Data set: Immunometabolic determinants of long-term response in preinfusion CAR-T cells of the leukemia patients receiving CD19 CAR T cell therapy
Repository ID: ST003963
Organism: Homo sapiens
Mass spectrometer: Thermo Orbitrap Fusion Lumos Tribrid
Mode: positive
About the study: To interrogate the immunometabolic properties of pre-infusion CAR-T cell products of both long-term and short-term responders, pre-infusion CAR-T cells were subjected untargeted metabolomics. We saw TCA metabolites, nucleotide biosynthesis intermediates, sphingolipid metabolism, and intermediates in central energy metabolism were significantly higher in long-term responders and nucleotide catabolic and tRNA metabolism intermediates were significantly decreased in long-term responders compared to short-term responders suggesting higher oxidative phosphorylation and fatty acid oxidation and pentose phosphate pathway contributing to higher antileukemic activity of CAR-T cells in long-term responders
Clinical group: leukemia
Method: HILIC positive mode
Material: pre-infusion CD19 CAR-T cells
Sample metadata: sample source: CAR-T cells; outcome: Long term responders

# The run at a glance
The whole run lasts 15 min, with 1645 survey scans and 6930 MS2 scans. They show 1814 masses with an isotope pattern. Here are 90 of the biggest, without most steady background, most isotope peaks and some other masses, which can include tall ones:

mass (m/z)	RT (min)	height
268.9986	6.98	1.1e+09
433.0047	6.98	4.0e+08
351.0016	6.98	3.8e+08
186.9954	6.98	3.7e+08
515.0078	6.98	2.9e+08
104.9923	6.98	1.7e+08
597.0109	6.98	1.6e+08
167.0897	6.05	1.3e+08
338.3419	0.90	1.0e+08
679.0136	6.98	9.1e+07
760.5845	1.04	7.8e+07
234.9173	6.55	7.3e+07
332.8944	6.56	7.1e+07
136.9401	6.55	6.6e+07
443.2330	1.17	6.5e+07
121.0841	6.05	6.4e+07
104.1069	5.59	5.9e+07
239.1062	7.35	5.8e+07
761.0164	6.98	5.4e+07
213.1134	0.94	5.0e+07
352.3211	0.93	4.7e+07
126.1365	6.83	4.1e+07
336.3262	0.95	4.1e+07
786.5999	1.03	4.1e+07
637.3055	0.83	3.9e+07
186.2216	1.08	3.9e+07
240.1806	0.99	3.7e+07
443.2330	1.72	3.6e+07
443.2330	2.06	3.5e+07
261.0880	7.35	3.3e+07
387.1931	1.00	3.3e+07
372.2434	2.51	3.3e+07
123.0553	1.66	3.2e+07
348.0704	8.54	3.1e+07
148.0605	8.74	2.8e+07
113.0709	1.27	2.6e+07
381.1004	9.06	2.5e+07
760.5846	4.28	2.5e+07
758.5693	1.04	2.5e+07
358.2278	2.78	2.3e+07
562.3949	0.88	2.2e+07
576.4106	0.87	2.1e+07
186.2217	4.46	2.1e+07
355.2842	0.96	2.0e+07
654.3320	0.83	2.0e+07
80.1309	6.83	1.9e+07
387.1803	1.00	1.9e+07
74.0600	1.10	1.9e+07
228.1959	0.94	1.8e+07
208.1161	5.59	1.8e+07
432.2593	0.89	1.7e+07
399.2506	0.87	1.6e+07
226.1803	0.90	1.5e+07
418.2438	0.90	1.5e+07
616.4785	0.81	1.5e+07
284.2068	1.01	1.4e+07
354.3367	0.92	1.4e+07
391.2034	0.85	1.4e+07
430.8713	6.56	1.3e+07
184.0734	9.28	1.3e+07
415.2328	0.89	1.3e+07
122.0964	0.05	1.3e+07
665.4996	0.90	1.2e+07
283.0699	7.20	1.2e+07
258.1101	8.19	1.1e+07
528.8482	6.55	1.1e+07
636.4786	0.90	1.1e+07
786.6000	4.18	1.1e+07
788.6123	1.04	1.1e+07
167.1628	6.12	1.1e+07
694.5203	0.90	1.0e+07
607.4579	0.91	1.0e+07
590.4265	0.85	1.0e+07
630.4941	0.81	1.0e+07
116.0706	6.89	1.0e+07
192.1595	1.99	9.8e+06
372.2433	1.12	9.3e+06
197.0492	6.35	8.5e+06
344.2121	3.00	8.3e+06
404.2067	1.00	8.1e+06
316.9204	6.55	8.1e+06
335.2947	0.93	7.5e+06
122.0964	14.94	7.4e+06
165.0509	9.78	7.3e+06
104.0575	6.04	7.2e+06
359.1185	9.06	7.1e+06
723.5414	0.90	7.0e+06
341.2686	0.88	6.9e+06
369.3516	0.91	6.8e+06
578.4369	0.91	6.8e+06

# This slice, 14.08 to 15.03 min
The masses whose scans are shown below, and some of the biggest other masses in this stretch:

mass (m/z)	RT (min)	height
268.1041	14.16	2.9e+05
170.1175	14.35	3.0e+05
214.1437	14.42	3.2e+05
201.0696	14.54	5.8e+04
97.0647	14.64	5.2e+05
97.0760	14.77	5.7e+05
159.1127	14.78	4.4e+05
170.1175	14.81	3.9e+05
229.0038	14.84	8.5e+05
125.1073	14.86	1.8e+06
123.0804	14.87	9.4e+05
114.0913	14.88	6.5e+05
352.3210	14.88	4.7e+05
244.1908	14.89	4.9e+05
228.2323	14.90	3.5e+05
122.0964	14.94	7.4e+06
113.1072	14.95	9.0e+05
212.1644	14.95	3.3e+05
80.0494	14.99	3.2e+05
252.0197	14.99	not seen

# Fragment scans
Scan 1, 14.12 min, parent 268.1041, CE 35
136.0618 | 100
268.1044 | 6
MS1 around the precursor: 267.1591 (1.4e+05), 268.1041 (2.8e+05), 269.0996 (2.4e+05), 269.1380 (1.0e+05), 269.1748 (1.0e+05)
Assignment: The ion is C10H14N5O4+.
Annotated peaks: 136.0618 C5H6N5+; 268.1044 C10H14N5O4+ (precursor)
Possible structures for C10H13N5O4 [M+H]+ (probability): 0.11 2-(hydroxymethyl)-5-(2-imino-1H-purin-9-yl)oxolane-3,4-diol, N=c1nc2c(c[nH]1)ncn2C1OC(CO)C(O)C1O; 0.08 Adenosine, Nc1ncnc2c1ncn2C1OC(CO)C(O)C1O; 0.05 2-(6-aminopurin-9-yl)-5-methoxyoxolane-3,4-diol, COC1OC(n2cnc3c(N)ncnc32)C(O)C1O; 0.76 not listed

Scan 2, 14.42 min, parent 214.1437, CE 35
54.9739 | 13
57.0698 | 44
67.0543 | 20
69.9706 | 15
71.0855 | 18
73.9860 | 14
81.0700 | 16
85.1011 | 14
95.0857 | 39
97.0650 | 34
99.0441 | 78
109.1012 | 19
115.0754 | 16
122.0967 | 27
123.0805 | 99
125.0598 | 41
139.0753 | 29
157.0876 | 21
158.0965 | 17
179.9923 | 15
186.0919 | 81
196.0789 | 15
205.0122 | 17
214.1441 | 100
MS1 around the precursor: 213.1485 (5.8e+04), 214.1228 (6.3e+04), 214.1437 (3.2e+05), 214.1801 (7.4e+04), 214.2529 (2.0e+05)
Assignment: The ion is C11H20NO3+.
Annotated peaks: 57.0698 C4H9+; 67.0543 C5H7+; 71.0855 C5H11+; 81.0700 C6H9+; 85.1011 C6H13+; 95.0857 C7H11+; 97.0650 C6H9O+; 99.0441 C5H7O2+; 109.1012 C8H13+; 115.0754 C6H11O2+ loss of C5H9NO; 122.0967 C8H12N+ loss of C3H8O3; 123.0805 C8H11O+ loss of C3H9NO2; 125.0598 C7H9O2+ loss of C4H11NO; 139.0753 C8H11O2+ loss of C3H9NO; 214.1441 C11H20NO3+ (precursor)

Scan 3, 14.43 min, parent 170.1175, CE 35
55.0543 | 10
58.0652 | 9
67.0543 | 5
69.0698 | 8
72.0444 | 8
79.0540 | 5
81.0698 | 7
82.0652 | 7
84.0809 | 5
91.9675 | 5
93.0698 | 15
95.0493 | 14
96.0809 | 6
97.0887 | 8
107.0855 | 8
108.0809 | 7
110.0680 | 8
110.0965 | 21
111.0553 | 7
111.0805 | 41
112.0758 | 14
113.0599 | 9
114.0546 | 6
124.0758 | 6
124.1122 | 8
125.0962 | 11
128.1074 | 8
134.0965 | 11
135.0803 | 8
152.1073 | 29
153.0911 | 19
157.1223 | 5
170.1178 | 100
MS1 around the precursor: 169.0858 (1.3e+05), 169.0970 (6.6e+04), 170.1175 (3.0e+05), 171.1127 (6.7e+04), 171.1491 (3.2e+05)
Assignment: The ion is C9H16NO2+.
Annotated peaks: 55.0543 C4H7+; 58.0652 C3H8N+; 67.0543 C5H7+; 69.0698 C5H9+; 72.0444 C3H6NO+ loss of C6H10O; 79.0540 C6H7+ loss of C3H9NO2; 81.0698 C6H9+ loss of C3H7NO2; 82.0652 C5H8N+ loss of C4H8O2; 84.0809 C5H10N+ loss of C4H6O2; 93.0698 C7H9+ loss of C2H7NO2; 95.0493 C6H7O+ loss of C3H9NO; 96.0809 C6H10N+ loss of C3H6O2; 107.0855 C8H11+ loss of CH5NO2; 108.0809 C7H10N+ loss of C2H6O2; 110.0965 C7H12N+ loss of C2H4O2; 111.0805 C7H11O+ loss of C2H5NO; 112.0758 C6H10NO+ loss of C3H6O; 113.0599 C6H9O2+ loss of C3H7N; 114.0546 C5H8NO2+ loss of C4H8; 124.0758 C7H10NO+ loss of C2H6O; 124.1122 C8H14N+ loss of CH2O2; 125.0962 C8H13O+ loss of CH3NO; 128.1074 C7H14NO+ loss of C2H2O; 134.0965 C9H12N+ loss of 2 H2O; 135.0803 C9H11O+ loss of H2O + NH3; 152.1073 C9H14NO+ loss of H2O; 153.0911 C9H13O2+ loss of NH3; 170.1178 C9H16NO2+ (precursor)

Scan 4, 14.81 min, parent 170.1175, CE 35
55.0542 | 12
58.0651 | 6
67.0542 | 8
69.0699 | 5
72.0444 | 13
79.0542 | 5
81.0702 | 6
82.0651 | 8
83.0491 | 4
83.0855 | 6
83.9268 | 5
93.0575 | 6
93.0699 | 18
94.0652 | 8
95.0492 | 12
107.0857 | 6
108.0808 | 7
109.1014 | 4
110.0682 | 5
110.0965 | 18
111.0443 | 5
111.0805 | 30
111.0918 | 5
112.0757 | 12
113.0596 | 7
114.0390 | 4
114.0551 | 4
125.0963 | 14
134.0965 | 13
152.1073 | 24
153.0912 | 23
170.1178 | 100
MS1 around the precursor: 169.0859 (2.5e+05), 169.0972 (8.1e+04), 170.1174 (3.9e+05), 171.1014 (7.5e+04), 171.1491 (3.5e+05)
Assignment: The ion is C9H16NO2+.
Annotated peaks: 55.0542 C4H7+; 58.0651 C3H8N+; 67.0542 C5H7+; 69.0699 C5H9+; 72.0444 C3H6NO+ loss of C6H10O; 79.0542 C6H7+ loss of C3H9NO2; 81.0702 C6H9+ loss of C3H7NO2; 82.0651 C5H8N+ loss of C4H8O2; 83.0491 C5H7O+ loss of C4H9NO; 83.0855 C6H11+ loss of C3H5NO2; 93.0575 C6H7N+•; 93.0699 C7H9+ loss of C2H7NO2; 94.0652 C6H8N+ loss of C3H8O2; 95.0492 C6H7O+ loss of C3H9NO; 107.0857 C8H11+ loss of CH5NO2; 108.0808 C7H10N+ loss of C2H6O2; 109.1014 C8H13+ loss of CH3NO2; 110.0965 C7H12N+ loss of C2H4O2; 111.0443 C6H7O2+ loss of C3H9N; 111.0805 C7H11O+ loss of C2H5NO; 112.0757 C6H10NO+ loss of C3H6O; 113.0596 C6H9O2+ loss of C3H7N; 114.0551 C5H8NO2+ loss of C4H8; 125.0963 C8H13O+ loss of CH3NO; 134.0965 C9H12N+ loss of 2 H2O; 152.1073 C9H14NO+ loss of H2O; 153.0912 C9H13O2+ loss of NH3; 170.1178 C9H16NO2+ (precursor)

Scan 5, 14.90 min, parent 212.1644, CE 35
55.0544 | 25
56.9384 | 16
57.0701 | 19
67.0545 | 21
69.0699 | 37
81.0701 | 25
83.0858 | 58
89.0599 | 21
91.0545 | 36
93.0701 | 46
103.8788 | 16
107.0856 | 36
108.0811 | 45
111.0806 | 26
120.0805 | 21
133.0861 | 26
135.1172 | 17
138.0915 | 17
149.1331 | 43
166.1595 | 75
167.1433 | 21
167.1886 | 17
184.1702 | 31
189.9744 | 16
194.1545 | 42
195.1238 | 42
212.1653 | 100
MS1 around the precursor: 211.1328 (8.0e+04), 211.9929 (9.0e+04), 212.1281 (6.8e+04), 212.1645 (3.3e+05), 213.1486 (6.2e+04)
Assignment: The ion is C12H22NO2+.
Annotated peaks: 55.0544 C4H7+; 57.0701 C4H9+; 67.0545 C5H7+; 69.0699 C5H9+; 81.0701 C6H9+; 83.0858 C6H11+; 91.0545 C7H7+; 93.0701 C7H9+; 107.0856 C8H11+; 108.0811 C7H10N+; 111.0806 C7H11O+; 135.1172 C10H15+ loss of C2H7NO2; 138.0915 C8H12NO+ loss of C4H10O; 149.1331 C11H17+ loss of CH5NO2; 166.1595 C11H20N+ loss of CH2O2; 167.1433 C11H19O+ loss of CH3NO; 184.1702 C11H22NO+ loss of CO; 194.1545 C12H20NO+ loss of H2O; 212.1653 C12H22NO2+ (precursor)

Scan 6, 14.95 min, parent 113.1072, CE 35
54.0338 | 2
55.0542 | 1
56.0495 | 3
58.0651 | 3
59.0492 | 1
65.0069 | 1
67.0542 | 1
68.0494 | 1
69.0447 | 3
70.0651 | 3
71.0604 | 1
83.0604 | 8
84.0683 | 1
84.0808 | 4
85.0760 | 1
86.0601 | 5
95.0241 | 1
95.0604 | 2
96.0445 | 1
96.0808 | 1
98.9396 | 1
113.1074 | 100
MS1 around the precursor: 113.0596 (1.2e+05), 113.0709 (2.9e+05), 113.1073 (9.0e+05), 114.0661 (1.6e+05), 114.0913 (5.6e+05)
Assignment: Tentatively 1,4-Diazabicyclo[2.2.2]octane, C1CN2CCN1CC2 or a related isomer (C6H12N2, [M+H]+).
Annotated peaks: 54.0338 C3H4N+ loss of C3H9N; 55.0542 C4H7+ loss of C2H6N2; 56.0495 C3H6N+ loss of C3H7N; 58.0651 C3H8N+ loss of C3H5N; 67.0542 C5H7+ loss of CH6N2; 68.0494 C4H6N+ loss of C2H7N; 69.0447 C3H5N2+ loss of C3H8; 70.0651 C4H8N+ loss of C2H5N; 71.0604 C3H7N2+ loss of C3H6; 83.0604 C4H7N2+ loss of C2H6; 84.0808 C5H10N+ loss of CH3N; 85.0760 C4H9N2+ loss of C2H4; 96.0808 C6H10N+ loss of NH3; 113.1074 C6H13N2+ (precursor)
Possible structures for C6H12N2 [M+H]+ (probability): 0.40 1,4-Diazabicyclo[2.2.2]octane, C1CN2CCN1CC2; 0.60 not listed

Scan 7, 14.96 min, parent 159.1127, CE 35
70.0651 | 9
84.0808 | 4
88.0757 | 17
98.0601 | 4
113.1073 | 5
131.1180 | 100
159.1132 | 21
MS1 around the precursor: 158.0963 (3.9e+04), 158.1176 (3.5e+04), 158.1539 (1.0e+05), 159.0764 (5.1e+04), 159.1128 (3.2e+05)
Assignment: Likely 4-(2-hydroxyethyl)piperazine-1-carbaldehyde, O=CN1CCN(CCO)CC1 (C7H14N2O2, [M+H]+). Class: Diazinanes.
Annotated peaks: 70.0651 C4H8N+ loss of C3H7NO2; 84.0808 C5H10N+ loss of C2H5NO2; 88.0757 C4H10NO+ loss of C3H5NO; 98.0601 C5H8NO+ loss of C2H7NO; 113.1073 C6H13N2+ loss of CH2O2; 131.1180 C6H15N2O+ loss of CO; 159.1132 C7H15N2O2+ (precursor)
Possible structures for C7H14N2O2 [M+H]+ (probability): 0.73 4-(2-hydroxyethyl)piperazine-1-carbaldehyde, O=CN1CCN(CCO)CC1; 0.03 1-(2-hydroxyethyl)-3-methylpiperazin-2-one, CC1NCCN(CCO)C1=O; 0.24 not listed

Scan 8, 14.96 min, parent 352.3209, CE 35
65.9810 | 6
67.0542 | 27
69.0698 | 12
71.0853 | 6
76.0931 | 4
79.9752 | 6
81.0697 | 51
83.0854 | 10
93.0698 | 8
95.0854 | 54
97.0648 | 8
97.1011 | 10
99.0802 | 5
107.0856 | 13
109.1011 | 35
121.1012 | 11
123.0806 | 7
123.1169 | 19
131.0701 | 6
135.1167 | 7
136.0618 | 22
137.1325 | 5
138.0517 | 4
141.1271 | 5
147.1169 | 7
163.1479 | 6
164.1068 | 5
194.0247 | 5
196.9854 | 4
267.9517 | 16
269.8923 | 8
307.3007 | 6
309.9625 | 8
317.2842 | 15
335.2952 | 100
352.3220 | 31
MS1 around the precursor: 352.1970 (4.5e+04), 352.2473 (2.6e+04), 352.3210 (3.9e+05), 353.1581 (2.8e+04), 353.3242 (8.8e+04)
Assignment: The ion is C22H42NO2+.
Annotated peaks: 67.0542 C5H7+; 69.0698 C5H9+; 71.0853 C5H11+; 81.0697 C6H9+; 83.0854 C6H11+; 93.0698 C7H9+; 95.0854 C7H11+; 97.0648 C6H9O+; 97.1011 C7H13+; 99.0802 C6H11O+; 107.0856 C8H11+; 109.1011 C8H13+; 121.1012 C9H13+; 123.0806 C8H11O+; 123.1169 C9H15+; 135.1167 C10H15+; 137.1325 C10H17+; 141.1271 C9H17O+; 147.1169 C11H15+; 163.1479 C12H19+; 164.1068 C10H14NO+; 317.2842 C22H37O+ loss of H2O + NH3; 335.2952 C22H39O2+ loss of NH3; 352.3220 C22H42NO2+ (precursor)

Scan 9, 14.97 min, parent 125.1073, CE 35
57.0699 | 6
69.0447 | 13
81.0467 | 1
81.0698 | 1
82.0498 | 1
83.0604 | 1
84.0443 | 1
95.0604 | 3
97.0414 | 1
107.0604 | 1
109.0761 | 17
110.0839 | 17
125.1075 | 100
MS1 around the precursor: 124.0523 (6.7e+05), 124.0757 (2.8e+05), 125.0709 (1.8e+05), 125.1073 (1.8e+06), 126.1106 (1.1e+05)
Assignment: The ion is C7H13N2+.
Annotated peaks: 57.0699 C4H9+ loss of C3H4N2; 69.0447 C3H5N2+ loss of C4H8; 81.0698 C6H9+ loss of CH4N2; 83.0604 C4H7N2+ loss of C3H6; 95.0604 C5H7N2+ loss of C2H6; 109.0761 C6H9N2+ loss of CH4; 125.1075 C7H13N2+ (precursor)

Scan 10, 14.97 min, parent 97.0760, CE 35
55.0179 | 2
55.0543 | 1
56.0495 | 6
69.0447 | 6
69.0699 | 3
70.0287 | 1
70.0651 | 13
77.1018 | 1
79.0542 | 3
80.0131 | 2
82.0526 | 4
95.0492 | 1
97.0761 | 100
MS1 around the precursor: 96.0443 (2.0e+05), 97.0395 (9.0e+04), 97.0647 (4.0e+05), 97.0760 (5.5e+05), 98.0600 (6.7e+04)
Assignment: The ion is C5H9N2+.
Annotated peaks: 55.0543 C4H7+ loss of CH2N2; 56.0495 C3H6N+ loss of C2H3N; 69.0447 C3H5N2+ loss of C2H4; 70.0651 C4H8N+ loss of HCN; 97.0761 C5H9N2+ (precursor)

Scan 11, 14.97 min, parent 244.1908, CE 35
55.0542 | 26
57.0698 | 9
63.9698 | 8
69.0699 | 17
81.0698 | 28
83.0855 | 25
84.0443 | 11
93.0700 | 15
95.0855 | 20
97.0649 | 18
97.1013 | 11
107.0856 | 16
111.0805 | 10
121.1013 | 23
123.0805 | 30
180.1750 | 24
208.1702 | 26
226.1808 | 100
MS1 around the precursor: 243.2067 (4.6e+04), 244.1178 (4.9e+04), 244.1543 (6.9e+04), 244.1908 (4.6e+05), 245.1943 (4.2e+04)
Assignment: Likely formula C13H25NO3 ([M+H]+, ion C13H26NO3+).
Annotated peaks: 55.0542 C4H7+; 57.0698 C4H9+; 69.0699 C5H9+; 81.0698 C6H9+; 83.0855 C6H11+; 84.0443 C4H6NO+; 93.0700 C7H9+; 95.0855 C7H11+; 97.0649 C6H9O+; 97.1013 C7H13+; 107.0856 C8H11+; 111.0805 C7H11O+; 121.1013 C9H13+; 123.0805 C8H11O+; 180.1750 C12H22N+ loss of CH2O2 + H2O; 208.1702 C13H22NO+ loss of 2 H2O; 226.1808 C13H24NO2+ loss of H2O
Possible structures for C13H25NO3 [M+H]+ (probability): 0.09 CN(C)C(=O)CCCCCCCCCC(=O)O (in silico); 0.04 N-Undecanoylglycine, CCCCCCCCCCC(=O)NCC(=O)O; 0.04 12-formamidododecanoic acid, O=CNCCCCCCCCCCCC(=O)O; 0.03 12-(methylamino)-12-oxododecanoic acid, CNC(=O)CCCCCCCCCCC(=O)O; 0.80 not listed

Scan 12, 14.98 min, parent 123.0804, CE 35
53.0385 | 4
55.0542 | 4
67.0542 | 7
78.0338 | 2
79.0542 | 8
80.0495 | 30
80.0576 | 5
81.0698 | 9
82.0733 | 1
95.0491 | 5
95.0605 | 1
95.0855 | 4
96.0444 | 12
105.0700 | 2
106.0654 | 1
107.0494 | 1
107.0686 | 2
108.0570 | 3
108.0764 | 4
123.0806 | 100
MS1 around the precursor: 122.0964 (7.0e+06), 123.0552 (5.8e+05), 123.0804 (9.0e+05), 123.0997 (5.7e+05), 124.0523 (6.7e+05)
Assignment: Likely formula C8H10O ([M+H]+, ion C8H11O+). The spectrum may be mixed.

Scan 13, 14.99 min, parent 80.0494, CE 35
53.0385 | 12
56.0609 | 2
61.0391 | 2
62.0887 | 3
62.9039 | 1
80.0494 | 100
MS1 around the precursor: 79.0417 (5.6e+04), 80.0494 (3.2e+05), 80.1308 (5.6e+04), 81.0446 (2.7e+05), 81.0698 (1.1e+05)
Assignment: The ion is C5H6N+.
Annotated peaks: 53.0385 C4H5+ loss of HCN; 80.0494 C5H6N+ (precursor)

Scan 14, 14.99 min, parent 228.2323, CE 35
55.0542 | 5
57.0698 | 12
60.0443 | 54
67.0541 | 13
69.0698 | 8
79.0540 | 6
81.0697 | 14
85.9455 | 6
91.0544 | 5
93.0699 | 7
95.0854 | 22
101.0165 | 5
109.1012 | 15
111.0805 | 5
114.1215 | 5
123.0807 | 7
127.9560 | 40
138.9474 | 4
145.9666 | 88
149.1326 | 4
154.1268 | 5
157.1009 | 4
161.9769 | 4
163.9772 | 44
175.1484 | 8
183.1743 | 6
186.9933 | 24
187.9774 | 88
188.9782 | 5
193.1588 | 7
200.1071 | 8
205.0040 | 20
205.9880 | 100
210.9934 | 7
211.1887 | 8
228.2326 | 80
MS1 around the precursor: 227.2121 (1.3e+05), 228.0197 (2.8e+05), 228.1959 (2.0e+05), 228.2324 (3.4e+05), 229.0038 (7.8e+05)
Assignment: Tentative composition C14H30NO+. This spectrum alone may not be enough to confirm it. Some main peaks are unassigned, so the spectrum may be mixed. The spectrum may be mixed.

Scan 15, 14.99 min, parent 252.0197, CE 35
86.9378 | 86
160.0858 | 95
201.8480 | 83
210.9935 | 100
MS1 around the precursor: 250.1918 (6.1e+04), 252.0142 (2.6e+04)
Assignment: Reads as inorganic or metal-containing ion. This scan alone may not settle the call.

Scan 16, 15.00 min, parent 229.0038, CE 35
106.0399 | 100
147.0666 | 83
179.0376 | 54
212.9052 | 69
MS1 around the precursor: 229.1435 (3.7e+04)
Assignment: Reads as inorganic or metal-containing ion. This scan alone may not settle the call.

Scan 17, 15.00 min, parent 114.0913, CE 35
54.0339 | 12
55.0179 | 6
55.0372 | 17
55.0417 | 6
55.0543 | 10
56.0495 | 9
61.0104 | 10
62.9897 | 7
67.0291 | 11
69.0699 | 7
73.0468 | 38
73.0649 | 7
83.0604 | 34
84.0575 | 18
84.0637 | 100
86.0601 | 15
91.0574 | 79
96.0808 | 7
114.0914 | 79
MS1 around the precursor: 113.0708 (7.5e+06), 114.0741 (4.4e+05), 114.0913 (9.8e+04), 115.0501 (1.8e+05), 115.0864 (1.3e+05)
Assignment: Tentative composition C6H12NO+. Some main peaks are unassigned, so the spectrum may be mixed. The spectrum may be mixed.

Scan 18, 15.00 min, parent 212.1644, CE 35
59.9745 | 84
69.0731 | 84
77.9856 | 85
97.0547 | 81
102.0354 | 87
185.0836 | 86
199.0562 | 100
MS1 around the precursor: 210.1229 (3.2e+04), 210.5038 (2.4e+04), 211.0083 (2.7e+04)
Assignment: Tentative composition C12H22NO2+. Some main peaks are unassigned, so the spectrum may be mixed.

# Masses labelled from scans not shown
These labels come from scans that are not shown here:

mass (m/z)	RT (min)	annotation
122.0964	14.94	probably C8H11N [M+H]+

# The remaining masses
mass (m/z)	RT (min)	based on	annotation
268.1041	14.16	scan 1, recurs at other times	C10H14N5O4+ (perhaps background, or a peak's tail)
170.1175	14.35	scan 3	C9H16NO2+
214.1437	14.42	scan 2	C11H20NO3+
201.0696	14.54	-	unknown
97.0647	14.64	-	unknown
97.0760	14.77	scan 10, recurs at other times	C5H9N2+ (perhaps background, or a peak's tail)
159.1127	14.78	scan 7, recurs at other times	likely 4-(2-hydroxyethyl)piperazine-1-carbaldehyde, C7H14N2O2 [M+H]+, usually a lab contaminant (perhaps background, or a peak's tail)
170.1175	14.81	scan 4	C9H16NO2+
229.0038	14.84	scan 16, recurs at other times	probably an inorganic or metal-containing ion (perhaps background, or a peak's tail)
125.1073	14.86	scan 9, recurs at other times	C7H13N2+ (perhaps background, or a peak's tail)
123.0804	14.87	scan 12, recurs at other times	probably C8H10O [M+H]+ (the spectrum may be mixed) (perhaps background, or a peak's tail)
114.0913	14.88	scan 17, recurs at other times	tentatively C6H12NO+ (the spectrum may be mixed) (perhaps background, or a peak's tail)
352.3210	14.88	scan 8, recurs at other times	C22H42NO2+ (perhaps background, or a peak's tail)
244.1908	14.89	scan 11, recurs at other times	probably C13H25NO3 [M+H]+ (perhaps background, or a peak's tail)
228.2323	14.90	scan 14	tentatively C14H30NO+ (the spectrum may be mixed)
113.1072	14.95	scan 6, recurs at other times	tentatively 1,4-Diazabicyclo[2.2.2]octane or an isomer, C6H12N2 [M+H]+, usually a lab contaminant (perhaps background, or a peak's tail)
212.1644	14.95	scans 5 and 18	C12H22NO2+
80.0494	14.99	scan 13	C5H6N+
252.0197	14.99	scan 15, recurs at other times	probably an inorganic or metal-containing ion (not in the survey scan, so doubtful) (perhaps background, or a peak's tail)